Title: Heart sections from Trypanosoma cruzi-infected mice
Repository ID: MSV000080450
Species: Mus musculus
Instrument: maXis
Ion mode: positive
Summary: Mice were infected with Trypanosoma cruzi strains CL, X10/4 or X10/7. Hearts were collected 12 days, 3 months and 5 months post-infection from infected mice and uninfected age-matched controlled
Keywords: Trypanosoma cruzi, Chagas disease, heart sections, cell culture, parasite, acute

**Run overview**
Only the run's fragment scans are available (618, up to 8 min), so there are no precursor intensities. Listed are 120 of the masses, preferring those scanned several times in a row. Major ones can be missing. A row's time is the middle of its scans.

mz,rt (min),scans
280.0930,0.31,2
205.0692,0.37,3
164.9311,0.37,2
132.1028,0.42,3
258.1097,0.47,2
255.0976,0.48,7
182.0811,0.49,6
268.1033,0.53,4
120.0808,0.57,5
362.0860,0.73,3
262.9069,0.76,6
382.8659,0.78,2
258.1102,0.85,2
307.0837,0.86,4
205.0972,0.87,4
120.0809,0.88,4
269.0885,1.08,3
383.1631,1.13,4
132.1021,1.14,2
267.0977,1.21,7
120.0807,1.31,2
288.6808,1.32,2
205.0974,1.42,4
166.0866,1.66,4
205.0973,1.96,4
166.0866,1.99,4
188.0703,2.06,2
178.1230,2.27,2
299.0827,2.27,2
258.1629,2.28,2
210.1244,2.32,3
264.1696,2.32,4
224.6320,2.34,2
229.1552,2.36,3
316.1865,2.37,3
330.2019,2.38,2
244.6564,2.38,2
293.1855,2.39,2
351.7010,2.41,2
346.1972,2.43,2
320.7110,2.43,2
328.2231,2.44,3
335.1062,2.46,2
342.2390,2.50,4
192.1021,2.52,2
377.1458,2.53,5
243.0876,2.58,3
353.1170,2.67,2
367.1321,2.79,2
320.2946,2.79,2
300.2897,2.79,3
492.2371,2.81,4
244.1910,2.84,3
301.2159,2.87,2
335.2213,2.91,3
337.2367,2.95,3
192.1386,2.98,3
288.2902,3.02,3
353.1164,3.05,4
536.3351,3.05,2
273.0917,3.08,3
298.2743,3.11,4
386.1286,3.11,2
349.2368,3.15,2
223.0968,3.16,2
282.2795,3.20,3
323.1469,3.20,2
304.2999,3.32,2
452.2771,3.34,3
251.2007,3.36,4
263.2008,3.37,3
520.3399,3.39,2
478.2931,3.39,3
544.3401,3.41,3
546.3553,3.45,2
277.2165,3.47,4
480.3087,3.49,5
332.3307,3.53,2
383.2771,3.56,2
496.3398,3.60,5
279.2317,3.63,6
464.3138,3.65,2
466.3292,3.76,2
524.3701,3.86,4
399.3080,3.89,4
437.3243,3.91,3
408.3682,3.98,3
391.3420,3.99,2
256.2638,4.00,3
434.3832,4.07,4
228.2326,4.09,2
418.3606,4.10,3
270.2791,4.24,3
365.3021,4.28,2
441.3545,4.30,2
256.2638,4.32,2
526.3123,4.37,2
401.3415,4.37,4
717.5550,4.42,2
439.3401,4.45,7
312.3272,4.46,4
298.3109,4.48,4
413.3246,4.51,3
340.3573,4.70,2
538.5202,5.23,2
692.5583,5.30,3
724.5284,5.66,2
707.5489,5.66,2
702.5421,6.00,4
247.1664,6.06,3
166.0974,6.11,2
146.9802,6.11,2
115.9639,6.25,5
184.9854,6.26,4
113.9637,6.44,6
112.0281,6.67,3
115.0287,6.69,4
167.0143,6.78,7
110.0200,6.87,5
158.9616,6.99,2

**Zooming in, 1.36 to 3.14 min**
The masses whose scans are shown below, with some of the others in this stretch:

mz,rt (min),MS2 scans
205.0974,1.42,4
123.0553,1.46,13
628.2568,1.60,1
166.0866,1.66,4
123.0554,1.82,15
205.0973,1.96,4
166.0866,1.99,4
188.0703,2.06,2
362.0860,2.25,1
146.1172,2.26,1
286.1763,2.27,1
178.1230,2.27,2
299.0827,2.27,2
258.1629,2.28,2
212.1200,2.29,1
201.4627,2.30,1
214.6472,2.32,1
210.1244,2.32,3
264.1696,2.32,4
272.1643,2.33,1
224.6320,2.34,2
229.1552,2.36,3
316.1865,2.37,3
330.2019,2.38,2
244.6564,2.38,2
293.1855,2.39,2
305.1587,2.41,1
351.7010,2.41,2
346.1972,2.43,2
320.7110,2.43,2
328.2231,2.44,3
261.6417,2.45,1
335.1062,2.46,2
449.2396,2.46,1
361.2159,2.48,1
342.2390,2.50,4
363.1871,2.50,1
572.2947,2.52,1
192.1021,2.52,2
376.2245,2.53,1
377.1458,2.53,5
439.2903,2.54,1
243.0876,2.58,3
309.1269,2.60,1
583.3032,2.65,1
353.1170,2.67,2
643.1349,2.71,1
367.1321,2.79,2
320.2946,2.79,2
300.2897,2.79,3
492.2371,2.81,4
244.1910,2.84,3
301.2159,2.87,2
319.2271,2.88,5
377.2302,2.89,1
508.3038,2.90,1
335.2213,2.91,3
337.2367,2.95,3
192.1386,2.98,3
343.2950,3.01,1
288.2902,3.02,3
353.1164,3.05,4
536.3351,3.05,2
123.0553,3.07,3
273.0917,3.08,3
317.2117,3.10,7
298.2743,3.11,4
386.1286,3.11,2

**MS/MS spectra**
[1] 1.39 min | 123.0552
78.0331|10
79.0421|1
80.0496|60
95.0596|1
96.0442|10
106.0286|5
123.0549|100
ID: [M+H]+ of C6H6N2O: Nicotinamide, NC(=O)c1cccnc1. Confidence 0.90. Likely class: Pyridines and derivatives.
Annotated peaks: m/z 78.0331 C5H4N+; m/z 80.0496 C5H6N+; m/z 96.0442 C5H6NO+; m/z 106.0286 C6H4NO+; m/z 123.0549 C6H7N2O+ precursor
Chance of each structure for C6H6N2O [M+H]+: Nicotinamide, NC(=O)c1cccnc1 0.90; not listed 0.10

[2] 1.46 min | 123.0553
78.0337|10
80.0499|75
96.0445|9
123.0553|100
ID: [M+H]+ of C6H6N2O: Nicotinamide, NC(=O)c1cccnc1. Confidence 0.90. Likely class: Pyridines and derivatives.
Annotated peaks: m/z 78.0337 C5H4N+; m/z 80.0499 C5H6N+; m/z 96.0445 C5H6NO+; m/z 123.0553 C6H7N2O+ precursor
Chance of each structure for C6H6N2O [M+H]+: Nicotinamide, NC(=O)c1cccnc1 0.90; not listed 0.10

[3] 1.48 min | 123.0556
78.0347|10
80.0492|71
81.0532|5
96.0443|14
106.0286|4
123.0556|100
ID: [M+H]+ of C6H6N2O: Nicotinamide, NC(=O)c1cccnc1. Confidence 0.91. Likely class: Pyridines and derivatives.
Annotated peaks: m/z 78.0347 C5H4N+; m/z 80.0492 C5H6N+; m/z 96.0443 C5H6NO+; m/z 106.0286 C6H4NO+; m/z 123.0556 C6H7N2O+ precursor
Chance of each structure for C6H6N2O [M+H]+: Nicotinamide, NC(=O)c1cccnc1 0.91; not listed 0.09

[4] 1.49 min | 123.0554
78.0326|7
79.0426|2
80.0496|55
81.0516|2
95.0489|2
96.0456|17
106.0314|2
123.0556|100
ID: [M+H]+ of C6H6N2O: Nicotinamide, NC(=O)c1cccnc1. Confidence 0.91. Likely class: Pyridines and derivatives.
Annotated peaks: m/z 78.0326 C5H4N+; m/z 80.0496 C5H6N+; m/z 123.0556 C6H7N2O+ precursor
Chance of each structure for C6H6N2O [M+H]+: Nicotinamide, NC(=O)c1cccnc1 0.91; not listed 0.09

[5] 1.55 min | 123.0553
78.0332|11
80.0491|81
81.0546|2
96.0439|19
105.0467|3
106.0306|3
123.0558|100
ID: [M+H]+ of C6H6N2O: Nicotinamide, NC(=O)c1cccnc1. Confidence 0.91. Likely class: Pyridines and derivatives.
Annotated peaks: m/z 78.0332 C5H4N+; m/z 80.0491 C5H6N+; m/z 96.0439 C5H6NO+; m/z 123.0558 C6H7N2O+ precursor
Chance of each structure for C6H6N2O [M+H]+: Nicotinamide, NC(=O)c1cccnc1 0.91; not listed 0.09

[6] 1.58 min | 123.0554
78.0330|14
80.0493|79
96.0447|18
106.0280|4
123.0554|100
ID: [M+H]+ of C6H6N2O: Nicotinamide, NC(=O)c1cccnc1. Confidence 0.91. Likely class: Pyridines and derivatives.
Annotated peaks: m/z 78.0330 C5H4N+; m/z 80.0493 C5H6N+; m/z 96.0447 C5H6NO+; m/z 106.0280 C6H4NO+; m/z 123.0554 C6H7N2O+ precursor
Chance of each structure for C6H6N2O [M+H]+: Nicotinamide, NC(=O)c1cccnc1 0.91; not listed 0.09

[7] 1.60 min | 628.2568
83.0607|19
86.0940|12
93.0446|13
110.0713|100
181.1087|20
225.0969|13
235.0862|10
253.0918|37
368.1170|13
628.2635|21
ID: Low-mass fragments fit 93.0446 C5H5N2+, 83.0607 C4H7N2+.

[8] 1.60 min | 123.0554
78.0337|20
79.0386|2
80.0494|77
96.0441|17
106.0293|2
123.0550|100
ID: [M+H]+ of C6H6N2O: Nicotinamide, NC(=O)c1cccnc1. Confidence 0.91. Likely class: Pyridines and derivatives.
Annotated peaks: m/z 78.0337 C5H4N+; m/z 80.0494 C5H6N+; m/z 96.0441 C5H6NO+; m/z 123.0550 C6H7N2O+ precursor
Chance of each structure for C6H6N2O [M+H]+: Nicotinamide, NC(=O)c1cccnc1 0.91; not listed 0.09

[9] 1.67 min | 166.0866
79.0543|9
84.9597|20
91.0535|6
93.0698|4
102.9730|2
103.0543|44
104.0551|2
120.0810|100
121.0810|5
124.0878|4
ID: [M+H]+ of Phenylalanine (C9H11NO2); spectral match. NC(Cc1ccccc1)C(=O)O. (Organic acids and derivatives / Carboxylic acids and derivatives).
Annotated peaks: m/z 79.0543 C6H7+; m/z 91.0535 C7H7+ benzyl/tropylium; m/z 93.0698 C7H9+; m/z 103.0543 C8H7+; m/z 120.0810 C8H10N+ phenylalanine immonium

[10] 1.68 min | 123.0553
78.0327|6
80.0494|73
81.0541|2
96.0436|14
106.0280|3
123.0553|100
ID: [M+H]+ of C6H6N2O: Nicotinamide, NC(=O)c1cccnc1. Confidence 0.91. Likely class: Pyridines and derivatives.
Annotated peaks: m/z 78.0327 C5H4N+; m/z 80.0494 C5H6N+; m/z 96.0436 C5H6NO+; m/z 106.0280 C6H4NO+; m/z 123.0553 C6H7N2O+ precursor
Chance of each structure for C6H6N2O [M+H]+: Nicotinamide, NC(=O)c1cccnc1 0.91; not listed 0.09

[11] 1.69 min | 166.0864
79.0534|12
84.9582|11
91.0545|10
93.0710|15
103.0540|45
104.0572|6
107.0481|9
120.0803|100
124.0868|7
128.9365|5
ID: [M+H]+ of C9H11NO2: Phenylalanine, NC(Cc1ccccc1)C(=O)O. Confidence 0.92. Likely class: Carboxylic acids and derivatives.
Annotated peaks: m/z 79.0534 C6H7+; m/z 91.0545 C7H7+ benzyl/tropylium; m/z 93.0710 C7H9+; m/z 103.0540 C8H7+; m/z 107.0481 C7H7O+; m/z 120.0803 C8H10N+ phenylalanine immonium
Chance of each structure for C9H11NO2 [M+H]+: Phenylalanine, NC(Cc1ccccc1)C(=O)O 0.92; not listed 0.08

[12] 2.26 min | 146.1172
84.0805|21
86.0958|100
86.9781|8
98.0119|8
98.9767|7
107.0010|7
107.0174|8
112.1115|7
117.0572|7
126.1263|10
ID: The ion is C7H16NO2+. Confidence 0.99. Likely class: Carboxylic acids and derivatives.
Annotated peaks: m/z 84.0805 C5H10N+; m/z 86.0958 C5H12N+

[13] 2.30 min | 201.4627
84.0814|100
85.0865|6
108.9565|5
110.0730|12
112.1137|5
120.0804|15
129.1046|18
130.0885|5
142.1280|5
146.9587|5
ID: Unknown.

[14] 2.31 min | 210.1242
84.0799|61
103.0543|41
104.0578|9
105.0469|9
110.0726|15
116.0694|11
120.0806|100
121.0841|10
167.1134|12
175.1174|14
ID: Low-mass fragments fit 120.0806 C8H10N+, 116.0694 C5H10NO2+, 103.0543 C8H7+, 84.0799 C5H10N+. Candidate ion formulas, none certain: C10H16N3O2+ 0.15.

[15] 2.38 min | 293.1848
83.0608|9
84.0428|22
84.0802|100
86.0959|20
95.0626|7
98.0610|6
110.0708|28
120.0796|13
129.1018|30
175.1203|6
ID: Ion C16H25N2O3+, likely [M+H]+ of C16H24N2O3; structure open. A better scan would help confirm this. Confidence 0.72.
Annotated peaks: m/z 83.0608 C4H7N2+; m/z 84.0802 C5H10N+; m/z 86.0959 C5H12N+; m/z 98.0610 C5H8NO+; m/z 120.0796 C8H10N+; m/z 129.1018 C6H13N2O+

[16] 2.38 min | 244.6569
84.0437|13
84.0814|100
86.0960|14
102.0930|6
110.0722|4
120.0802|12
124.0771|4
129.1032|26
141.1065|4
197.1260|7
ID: Not annotated.

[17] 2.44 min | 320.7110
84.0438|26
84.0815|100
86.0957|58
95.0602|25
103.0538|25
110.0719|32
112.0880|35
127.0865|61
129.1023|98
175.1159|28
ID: Low-mass fragments fit 103.0538 C8H7+, 95.0602 C5H7N2+, 86.0957 C5H12N+, 84.0815 C5H10N+, 84.0438 C4H6NO+.

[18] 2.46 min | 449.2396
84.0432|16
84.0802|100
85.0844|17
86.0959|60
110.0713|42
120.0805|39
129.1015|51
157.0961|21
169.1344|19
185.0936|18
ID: Low-mass fragments fit 169.1344 C9H17N2O+, 120.0805 C8H10N+, 86.0959 C5H12N+, 84.0802 C5H10N+.

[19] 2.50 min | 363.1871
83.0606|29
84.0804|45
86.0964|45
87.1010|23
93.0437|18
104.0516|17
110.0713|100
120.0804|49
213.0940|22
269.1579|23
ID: Low-mass fragments fit 120.0804 C8H10N+, 86.0964 C5H12N+, 84.0804 C5H10N+, 83.0606 C4H7N2+.

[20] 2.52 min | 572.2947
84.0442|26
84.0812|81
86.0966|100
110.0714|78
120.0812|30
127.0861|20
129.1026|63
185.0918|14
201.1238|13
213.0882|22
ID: Low-mass fragments fit 129.1026 C6H13N2O+, 120.0812 C8H10N+, 86.0966 C5H12N+, 84.0812 C5H10N+, 84.0442 C4H6NO+.

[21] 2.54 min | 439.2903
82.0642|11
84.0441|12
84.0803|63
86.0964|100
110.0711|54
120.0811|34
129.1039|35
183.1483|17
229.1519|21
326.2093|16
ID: Low-mass fragments fit 120.0811 C8H10N+, 86.0964 C5H12N+, 84.0803 C5H10N+, 84.0441 C4H6NO+.

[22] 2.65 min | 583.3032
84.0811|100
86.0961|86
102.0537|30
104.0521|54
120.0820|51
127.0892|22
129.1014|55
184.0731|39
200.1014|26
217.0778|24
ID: Low-mass fragments fit 102.0537 C4H8NO2+, 86.0961 C5H12N+, 84.0811 C5H10N+.

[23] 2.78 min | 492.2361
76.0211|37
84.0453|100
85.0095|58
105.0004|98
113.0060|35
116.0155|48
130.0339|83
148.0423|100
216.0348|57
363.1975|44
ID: Ion C21H38N3O8S+, likely [M+H]+ of C21H37N3O8S; structure open. Confidence 0.92. Likely class: Carboxylic acids and derivatives.
Annotated peaks: m/z 76.0211 C2H6NS+; m/z 84.0453 C4H6NO+; m/z 85.0095 C4H5S+; m/z 105.0004 C3H5O2S+; m/z 113.0060 C5H5OS+; m/z 116.0155 C4H6NOS+; m/z 148.0423 C5H10NO2S+; m/z 216.0348 C11H8N2OS+•
Chance of each structure for C21H37N3O8S [M+H]+: CCCCCCCCOC(=O)CCSCC(NC(=O)CCC(N)C(=O)O)C(=O)NCC(=O)O (in silico) 0.14; CCCCC(CC)COC(=O)CCSCC(NC(=O)CCC(N)C(=O)O)C(=O)NCC(=O)O (in silico) 0.03; not listed 0.83

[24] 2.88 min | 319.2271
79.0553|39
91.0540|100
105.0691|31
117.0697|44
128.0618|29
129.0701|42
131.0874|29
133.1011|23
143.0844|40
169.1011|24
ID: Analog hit: 13,14-dihydro-15-keto Prostaglandin D1 | CCCCCC(=O)CCC1C(=O)CC(O)C1CCCCCCC(=O)O | [M+H-H2O]+ | delta -18.0106 | -H2O. Ion formula C20H31O3+. The scaffold is a hypothesis.
Annotated peaks: m/z 79.0553 C6H7+; m/z 91.0540 C7H7+; m/z 105.0691 C8H9+; m/z 117.0697 C9H9+; m/z 128.0618 C10H8+•; m/z 129.0701 C10H9+; m/z 133.1011 C10H13+; m/z 143.0844 C11H11+; m/z 169.1011 C13H13+

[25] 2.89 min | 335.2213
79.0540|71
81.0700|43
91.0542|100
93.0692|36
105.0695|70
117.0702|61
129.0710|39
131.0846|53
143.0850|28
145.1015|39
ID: The ion is C20H31O4+. Confidence 1.00.
Annotated peaks: m/z 79.0540 C6H7+; m/z 81.0700 C6H9+; m/z 91.0542 C7H7+; m/z 93.0692 C7H9+; m/z 105.0695 C8H9+; m/z 117.0702 C9H9+; m/z 129.0710 C10H9+; m/z 131.0846 C10H11+; m/z 143.0850 C11H11+; m/z 145.1015 C11H13+

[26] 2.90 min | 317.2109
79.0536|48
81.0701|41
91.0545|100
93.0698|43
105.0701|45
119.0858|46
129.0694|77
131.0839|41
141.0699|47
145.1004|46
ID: The ion is C20H29O3+. Confidence 1.00.
Annotated peaks: m/z 79.0536 C6H7+; m/z 81.0701 C6H9+; m/z 91.0545 C7H7+; m/z 93.0698 C7H9+; m/z 105.0701 C8H9+; m/z 119.0858 C9H11+; m/z 129.0694 C10H9+; m/z 141.0699 C11H9+; m/z 145.1004 C11H13+

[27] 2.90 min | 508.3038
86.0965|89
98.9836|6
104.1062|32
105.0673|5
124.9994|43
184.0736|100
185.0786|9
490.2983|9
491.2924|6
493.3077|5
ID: Level 3: related to PC 16:0, with -H2 (-2.0157 Da). Ion C24H47NO8P+, neutral C24H46NO8P. Likely change: two fewer hydrogens (one more ring or double bond). The scaffold is a hypothesis.
Annotated peaks: m/z 86.0965 C5H12N+; m/z 98.9836 H4O4P+; m/z 104.1062 C5H14NO+; m/z 124.9994 C2H6O4P+; m/z 184.0736 C5H15NO4P+

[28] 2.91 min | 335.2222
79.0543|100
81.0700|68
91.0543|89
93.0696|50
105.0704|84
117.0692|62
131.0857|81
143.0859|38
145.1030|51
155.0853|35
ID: The ion is C20H31O4+. Confidence 1.00.
Annotated peaks: m/z 79.0543 C6H7+; m/z 81.0700 C6H9+; m/z 91.0543 C7H7+; m/z 93.0696 C7H9+; m/z 105.0704 C8H9+; m/z 117.0692 C9H9+; m/z 131.0857 C10H11+; m/z 143.0859 C11H11+; m/z 155.0853 C12H11+

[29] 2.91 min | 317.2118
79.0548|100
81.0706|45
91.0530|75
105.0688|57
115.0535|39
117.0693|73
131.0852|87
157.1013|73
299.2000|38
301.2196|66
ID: The ion is C20H29O3+. Confidence 1.00.
Annotated peaks: m/z 79.0548 C6H7+; m/z 81.0706 C6H9+; m/z 91.0530 C7H7+; m/z 105.0688 C8H9+; m/z 115.0535 C9H7+; m/z 117.0693 C9H9+; m/z 131.0852 C10H11+; m/z 157.1013 C12H13+; m/z 299.2000 C20H27O2+

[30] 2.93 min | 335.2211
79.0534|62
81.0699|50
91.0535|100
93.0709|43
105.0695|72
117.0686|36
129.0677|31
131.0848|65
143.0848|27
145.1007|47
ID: The ion is C20H31O4+. Confidence 1.00.
Annotated peaks: m/z 79.0534 C6H7+; m/z 81.0699 C6H9+; m/z 91.0535 C7H7+; m/z 93.0709 C7H9+; m/z 105.0695 C8H9+; m/z 131.0848 C10H11+; m/z 143.0848 C11H11+; m/z 145.1007 C11H13+

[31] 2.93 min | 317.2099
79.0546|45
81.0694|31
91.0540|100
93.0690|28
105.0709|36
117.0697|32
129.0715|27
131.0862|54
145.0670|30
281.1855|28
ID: The ion is C20H29O3+. Confidence 1.00.
Annotated peaks: m/z 79.0546 C6H7+; m/z 81.0694 C6H9+; m/z 91.0540 C7H7+; m/z 93.0690 C7H9+; m/z 105.0709 C8H9+; m/z 117.0697 C9H9+; m/z 131.0862 C10H11+

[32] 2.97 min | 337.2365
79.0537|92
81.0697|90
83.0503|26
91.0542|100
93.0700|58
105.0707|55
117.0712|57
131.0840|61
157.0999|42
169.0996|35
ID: The ion is C20H33O4+. Confidence 1.00.
Annotated peaks: m/z 79.0537 C6H7+; m/z 81.0697 C6H9+; m/z 83.0503 C5H7O+; m/z 91.0542 C7H7+; m/z 93.0700 C7H9+; m/z 105.0707 C8H9+

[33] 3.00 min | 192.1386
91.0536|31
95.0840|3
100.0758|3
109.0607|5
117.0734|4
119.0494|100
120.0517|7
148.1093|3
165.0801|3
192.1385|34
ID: The ion is C12H18NO+. Confidence 1.00. Likely class: Benzene and substituted derivatives.
Annotated peaks: m/z 91.0536 C7H7+; m/z 119.0494 C8H7O+; m/z 192.1385 C12H18NO+ precursor

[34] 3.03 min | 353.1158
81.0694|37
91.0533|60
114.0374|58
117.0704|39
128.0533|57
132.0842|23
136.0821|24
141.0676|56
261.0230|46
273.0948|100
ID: Ion formula probably C16H21N2O5S+. Confidence 0.59.
Annotated peaks: m/z 81.0694 C6H9+; m/z 91.0533 C7H7+; m/z 114.0374 C5H8NS+; m/z 117.0704 C9H9+; m/z 128.0533 C6H10NS+; m/z 132.0842 C6H14NS+; m/z 261.0230 C13H9O4S+

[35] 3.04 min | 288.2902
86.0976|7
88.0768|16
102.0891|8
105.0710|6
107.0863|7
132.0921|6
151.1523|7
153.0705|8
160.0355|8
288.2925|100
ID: Low-mass fragments fit 88.0768 C4H10NO+, 86.0976 C5H12N+.

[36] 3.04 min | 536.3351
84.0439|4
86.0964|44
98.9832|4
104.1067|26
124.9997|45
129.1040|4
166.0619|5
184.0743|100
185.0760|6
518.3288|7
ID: Ion C26H51NO8P+, likely [M+H]+ of C26H50NO8P; structure open. Confidence 0.97. Likely class: Glycerophospholipids.
Annotated peaks: m/z 84.0439 C4H6NO+; m/z 86.0964 C5H12N+; m/z 98.9832 H4O4P+; m/z 104.1067 C5H14NO+; m/z 124.9997 C2H6O4P+; m/z 166.0619 C5H13NO3P+

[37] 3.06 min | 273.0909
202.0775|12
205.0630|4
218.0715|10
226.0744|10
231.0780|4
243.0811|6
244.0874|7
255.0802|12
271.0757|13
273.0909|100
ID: The ion is C19H13O2+. Confidence 1.00.
Annotated peaks: m/z 202.0775 C16H10+•; m/z 218.0715 C16H10O+•; m/z 243.0811 C18H11O+; m/z 244.0874 C18H12O+•; m/z 255.0802 C19H11O+; m/z 273.0909 C19H13O2+ precursor

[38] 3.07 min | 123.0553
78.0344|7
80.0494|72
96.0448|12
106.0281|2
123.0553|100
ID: The ion is C6H7N2O+. Confidence 1.00. Likely class: Pyridines and derivatives.
Annotated peaks: m/z 78.0344 C5H4N+; m/z 80.0494 C5H6N+; m/z 96.0448 C5H6NO+; m/z 123.0553 C6H7N2O+ precursor

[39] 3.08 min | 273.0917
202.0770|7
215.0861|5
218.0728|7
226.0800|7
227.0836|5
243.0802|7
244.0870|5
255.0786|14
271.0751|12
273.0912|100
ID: The ion is C19H13O2+. Confidence 1.00.
Annotated peaks: m/z 202.0770 C16H10+•; m/z 215.0861 C17H11+; m/z 218.0728 C16H10O+•; m/z 243.0802 C18H11O+; m/z 244.0870 C18H12O+•; m/z 255.0786 C19H11O+; m/z 273.0912 C19H13O2+ precursor

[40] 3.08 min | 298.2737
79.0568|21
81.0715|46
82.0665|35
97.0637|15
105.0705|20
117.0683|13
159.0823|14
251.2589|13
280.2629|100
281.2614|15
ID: The ion is C18H36NO2+.

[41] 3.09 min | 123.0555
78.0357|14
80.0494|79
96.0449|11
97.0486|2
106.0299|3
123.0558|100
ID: [M+H]+ of C6H6N2O: Nicotinamide, NC(=O)c1cccnc1. Confidence 0.90. Likely class: Pyridines and derivatives.
Annotated peaks: m/z 80.0494 C5H6N+; m/z 96.0449 C5H6NO+; m/z 123.0558 C6H7N2O+ precursor
Chance of each structure for C6H6N2O [M+H]+: Nicotinamide, NC(=O)c1cccnc1 0.90; not listed 0.10

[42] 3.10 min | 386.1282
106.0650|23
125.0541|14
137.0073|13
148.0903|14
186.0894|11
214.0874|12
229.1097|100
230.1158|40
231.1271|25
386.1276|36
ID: Ion C18H20N5O3S+, likely [M+H]+ of C18H19N5O3S; structure open. Confidence 0.86.
Annotated peaks: m/z 106.0650 C7H8N+; m/z 186.0894 C10H10N4+•; m/z 214.0874 C13H12NO2+; m/z 386.1276 C18H20N5O3S+ precursor
Chance of each structure for C18H19N5O3S [M+H]+: COc1ccc(C)c(Nc2nccnc2NS(=O)(=O)c2cccc(N)c2)c1 0.15; Nc1ccc(S(=O)(=O)Nc2nc3ccccc3nc2N2CCOCC2)cc1 0.09; not listed 0.76

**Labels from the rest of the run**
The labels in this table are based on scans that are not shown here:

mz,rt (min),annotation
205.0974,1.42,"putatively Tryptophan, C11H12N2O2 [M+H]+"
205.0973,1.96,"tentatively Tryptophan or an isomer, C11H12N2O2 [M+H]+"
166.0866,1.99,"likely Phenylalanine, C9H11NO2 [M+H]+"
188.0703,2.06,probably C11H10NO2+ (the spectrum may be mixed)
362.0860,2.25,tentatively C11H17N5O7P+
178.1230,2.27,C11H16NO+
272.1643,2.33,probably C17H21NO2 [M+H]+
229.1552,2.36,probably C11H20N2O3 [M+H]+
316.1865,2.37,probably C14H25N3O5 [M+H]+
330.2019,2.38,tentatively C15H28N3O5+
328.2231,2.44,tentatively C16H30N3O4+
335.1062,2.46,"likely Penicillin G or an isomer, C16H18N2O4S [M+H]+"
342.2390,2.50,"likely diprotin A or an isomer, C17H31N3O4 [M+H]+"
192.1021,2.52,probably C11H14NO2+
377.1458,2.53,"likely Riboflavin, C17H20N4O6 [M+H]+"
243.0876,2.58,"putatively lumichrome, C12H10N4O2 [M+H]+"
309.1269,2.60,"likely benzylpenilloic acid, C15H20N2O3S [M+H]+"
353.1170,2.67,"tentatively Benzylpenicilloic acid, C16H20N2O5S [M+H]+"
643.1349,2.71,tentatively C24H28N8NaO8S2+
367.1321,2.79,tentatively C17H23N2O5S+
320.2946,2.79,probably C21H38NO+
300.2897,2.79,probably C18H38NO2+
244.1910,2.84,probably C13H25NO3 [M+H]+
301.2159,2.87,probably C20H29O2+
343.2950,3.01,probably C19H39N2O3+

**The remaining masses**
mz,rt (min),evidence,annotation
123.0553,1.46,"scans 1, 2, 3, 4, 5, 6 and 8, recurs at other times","Nicotinamide, C6H6N2O [M+H]+ (perhaps background, or a peak's tail)"
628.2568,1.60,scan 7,unknown
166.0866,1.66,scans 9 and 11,"putatively Phenylalanine, C9H11NO2 [M+H]+"
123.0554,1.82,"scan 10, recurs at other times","Nicotinamide, C6H6N2O [M+H]+ (perhaps background, or a peak's tail)"
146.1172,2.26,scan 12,C7H16NO2+
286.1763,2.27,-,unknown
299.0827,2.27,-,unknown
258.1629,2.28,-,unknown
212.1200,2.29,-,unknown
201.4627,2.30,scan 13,unknown
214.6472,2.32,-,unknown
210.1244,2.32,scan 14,unknown
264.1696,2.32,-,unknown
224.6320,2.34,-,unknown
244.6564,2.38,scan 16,unknown
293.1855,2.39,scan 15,probably C16H24N2O3 [M+H]+
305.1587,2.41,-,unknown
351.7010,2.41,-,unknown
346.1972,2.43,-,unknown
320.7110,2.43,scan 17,unknown
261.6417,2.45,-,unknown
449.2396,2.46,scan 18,unknown
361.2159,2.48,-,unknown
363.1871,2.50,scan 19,unknown
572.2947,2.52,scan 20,unknown
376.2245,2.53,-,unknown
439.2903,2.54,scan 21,unknown
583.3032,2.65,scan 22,unknown
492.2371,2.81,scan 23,probably C21H37N3O8S [M+H]+
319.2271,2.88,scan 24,C20H31O3+
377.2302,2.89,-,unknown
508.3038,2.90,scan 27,C24H47NO8P+
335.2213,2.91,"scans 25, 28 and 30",C20H31O4+
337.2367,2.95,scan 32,C20H33O4+
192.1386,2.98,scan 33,C12H18NO+
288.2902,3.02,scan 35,unknown
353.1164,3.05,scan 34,tentatively C16H21N2O5S+
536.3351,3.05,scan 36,probably C26H50NO8P [M+H]+
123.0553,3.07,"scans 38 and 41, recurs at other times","Nicotinamide, C6H6N2O [M+H]+ (perhaps background, or a peak's tail)"
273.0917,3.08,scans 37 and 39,C19H13O2+
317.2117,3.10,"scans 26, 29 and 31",C20H29O3+
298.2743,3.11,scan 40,probably C18H36NO2+
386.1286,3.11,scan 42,probably C18H19N5O3S [M+H]+